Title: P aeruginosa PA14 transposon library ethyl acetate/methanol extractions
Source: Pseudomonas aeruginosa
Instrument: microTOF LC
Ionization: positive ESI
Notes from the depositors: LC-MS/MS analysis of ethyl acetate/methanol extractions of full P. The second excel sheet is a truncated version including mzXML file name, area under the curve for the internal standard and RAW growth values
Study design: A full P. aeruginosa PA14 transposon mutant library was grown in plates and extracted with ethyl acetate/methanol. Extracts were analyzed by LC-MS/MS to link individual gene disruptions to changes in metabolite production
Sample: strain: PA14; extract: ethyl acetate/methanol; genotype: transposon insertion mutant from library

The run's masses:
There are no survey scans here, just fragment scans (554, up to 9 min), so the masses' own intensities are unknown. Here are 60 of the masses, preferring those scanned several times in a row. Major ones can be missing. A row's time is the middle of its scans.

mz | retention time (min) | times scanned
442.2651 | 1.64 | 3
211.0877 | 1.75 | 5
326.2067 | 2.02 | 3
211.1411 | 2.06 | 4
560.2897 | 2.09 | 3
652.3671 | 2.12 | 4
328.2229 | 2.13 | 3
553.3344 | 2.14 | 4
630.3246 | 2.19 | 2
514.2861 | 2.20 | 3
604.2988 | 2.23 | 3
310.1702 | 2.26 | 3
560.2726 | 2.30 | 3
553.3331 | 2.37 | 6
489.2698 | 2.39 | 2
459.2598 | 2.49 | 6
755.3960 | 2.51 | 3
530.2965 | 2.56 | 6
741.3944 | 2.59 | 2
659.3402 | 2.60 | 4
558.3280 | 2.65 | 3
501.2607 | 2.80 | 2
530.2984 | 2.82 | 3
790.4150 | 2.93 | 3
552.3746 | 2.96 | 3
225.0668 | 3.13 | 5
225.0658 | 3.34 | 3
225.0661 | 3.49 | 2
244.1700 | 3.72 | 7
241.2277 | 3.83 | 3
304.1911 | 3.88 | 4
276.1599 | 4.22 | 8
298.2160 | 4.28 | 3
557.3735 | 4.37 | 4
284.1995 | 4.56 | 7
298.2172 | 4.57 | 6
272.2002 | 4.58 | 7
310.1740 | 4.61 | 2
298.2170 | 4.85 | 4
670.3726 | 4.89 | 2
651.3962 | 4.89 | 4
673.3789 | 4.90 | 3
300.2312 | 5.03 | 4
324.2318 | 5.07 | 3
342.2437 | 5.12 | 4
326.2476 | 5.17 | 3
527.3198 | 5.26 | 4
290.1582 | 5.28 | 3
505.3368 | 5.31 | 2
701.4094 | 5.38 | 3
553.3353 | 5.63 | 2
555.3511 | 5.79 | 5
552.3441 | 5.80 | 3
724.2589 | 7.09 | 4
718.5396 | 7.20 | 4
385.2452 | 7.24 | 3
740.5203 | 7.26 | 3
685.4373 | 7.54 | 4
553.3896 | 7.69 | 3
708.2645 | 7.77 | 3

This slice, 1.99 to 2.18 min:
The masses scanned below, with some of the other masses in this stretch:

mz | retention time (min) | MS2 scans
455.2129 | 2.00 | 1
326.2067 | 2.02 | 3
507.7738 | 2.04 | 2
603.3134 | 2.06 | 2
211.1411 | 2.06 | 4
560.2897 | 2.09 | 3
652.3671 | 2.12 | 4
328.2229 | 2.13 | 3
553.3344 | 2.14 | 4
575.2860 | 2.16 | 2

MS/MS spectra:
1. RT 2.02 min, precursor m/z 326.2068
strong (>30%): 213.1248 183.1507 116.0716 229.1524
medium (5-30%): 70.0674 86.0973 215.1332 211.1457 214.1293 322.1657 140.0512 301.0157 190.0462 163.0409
Ion C16H28N3O4+, likely [M+H]+ of C16H27N3O4; structure open. Confidence 0.94. Class: Polypeptides.
Ranked candidates for C16H27N3O4 [M+H]+:
- Ile-Pro-Pro, CCC(C)C(N)C(=O)N1CCCC1C(=O)N1CCCC1C(=O)O (0.17)
- Leu-Pro-Pro, CC(C)CC(N)C(=O)N1CCCC1C(=O)N1CCCC1C(=O)O (0.15)
- something else (0.68)

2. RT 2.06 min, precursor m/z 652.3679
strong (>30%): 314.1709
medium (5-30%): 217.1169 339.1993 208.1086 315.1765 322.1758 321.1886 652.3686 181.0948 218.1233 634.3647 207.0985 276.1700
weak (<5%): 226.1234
Ion C30H50N7O9+, likely [M+H]+ of C30H49N7O9; structure open. Confidence 0.95.
Ranked candidates for C30H49N7O9 [M+H]+:
- CC(C)CC(NC(=O)C1CCCN1C(=O)C(N)CCC(N)=O)C(=O)N1CCCC1C(=O)N1CCCC1C(=O)NC(C(=O)O)C(C)O (in silico) (0.16)
- something else (0.84)

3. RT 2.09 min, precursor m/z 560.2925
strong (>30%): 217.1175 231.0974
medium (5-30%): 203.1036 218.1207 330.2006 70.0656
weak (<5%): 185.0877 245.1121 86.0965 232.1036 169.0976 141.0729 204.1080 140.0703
Assigned ions: 231.0974 C9H15N2O5+, 217.1175 C9H17N2O4+, 203.1036 C8H15N2O4+, 70.0656 C4H8N+. Ion C24H42N5O10+, likely [M+H]+ of C24H41N5O10; structure open. Confidence 0.97. Class: Polypeptides.
Ranked candidates for C24H41N5O10 [M+H]+:
- CCC(C)C(NC(=O)C(CCC(=O)O)NC(=O)C(N)C(C)O)C(=O)N1CCCC1C(=O)NC(C(=O)O)C(C)O (in silico) (0.12)
- CC(C)CC(NC(=O)C(CCC(=O)O)NC(=O)C(N)C(C)O)C(=O)N1CCCC1C(=O)NC(C(=O)O)C(C)O (in silico) (0.07)
- something else (0.81)

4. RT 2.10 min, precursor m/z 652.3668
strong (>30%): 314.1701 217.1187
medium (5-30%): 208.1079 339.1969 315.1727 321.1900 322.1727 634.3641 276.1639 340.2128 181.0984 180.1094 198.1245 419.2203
Assigned product ions: 276.1639 C10H22N5O4+, 208.1079 C10H14N3O2+. Ion C30H50N7O9+, likely [M+H]+ of C30H49N7O9; structure open. Confidence 0.95.
Ranked candidates for C30H49N7O9 [M+H]+:
- CC(C)CC(NC(=O)C1CCCN1C(=O)C(N)CCC(N)=O)C(=O)N1CCCC1C(=O)N1CCCC1C(=O)NC(C(=O)O)C(C)O (in silico) (0.08)
- CCC(C)C(NC(=O)C1CCCN1C(=O)C(N)CCC(N)=O)C(=O)N1CCCC1C(=O)N1CCCC1C(=O)NC(C(=O)O)C(C)O (in silico) (0.04)
- something else (0.88)

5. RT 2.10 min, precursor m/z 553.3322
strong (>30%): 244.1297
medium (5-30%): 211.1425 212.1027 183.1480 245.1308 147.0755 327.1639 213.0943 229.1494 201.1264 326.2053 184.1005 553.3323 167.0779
Ion C26H45N6O7+, likely [M+H]+ of C26H44N6O7; structure open. Confidence 0.94.

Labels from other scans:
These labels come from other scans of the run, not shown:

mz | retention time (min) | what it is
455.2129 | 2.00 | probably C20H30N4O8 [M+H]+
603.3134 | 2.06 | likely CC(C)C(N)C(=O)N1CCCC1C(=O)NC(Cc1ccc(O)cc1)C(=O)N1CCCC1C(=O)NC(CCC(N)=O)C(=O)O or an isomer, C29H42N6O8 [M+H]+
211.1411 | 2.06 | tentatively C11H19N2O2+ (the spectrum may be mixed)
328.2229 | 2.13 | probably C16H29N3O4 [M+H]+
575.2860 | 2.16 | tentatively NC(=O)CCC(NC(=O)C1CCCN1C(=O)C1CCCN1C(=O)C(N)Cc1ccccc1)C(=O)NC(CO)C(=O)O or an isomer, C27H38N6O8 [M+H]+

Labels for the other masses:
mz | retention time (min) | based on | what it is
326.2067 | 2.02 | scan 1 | probably C16H27N3O4 [M+H]+
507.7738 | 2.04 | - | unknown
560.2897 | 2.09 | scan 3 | probably C24H41N5O10 [M+H]+
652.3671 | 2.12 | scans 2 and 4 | probably C30H49N7O9 [M+H]+
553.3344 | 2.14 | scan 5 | probably C26H44N6O7 [M+H]+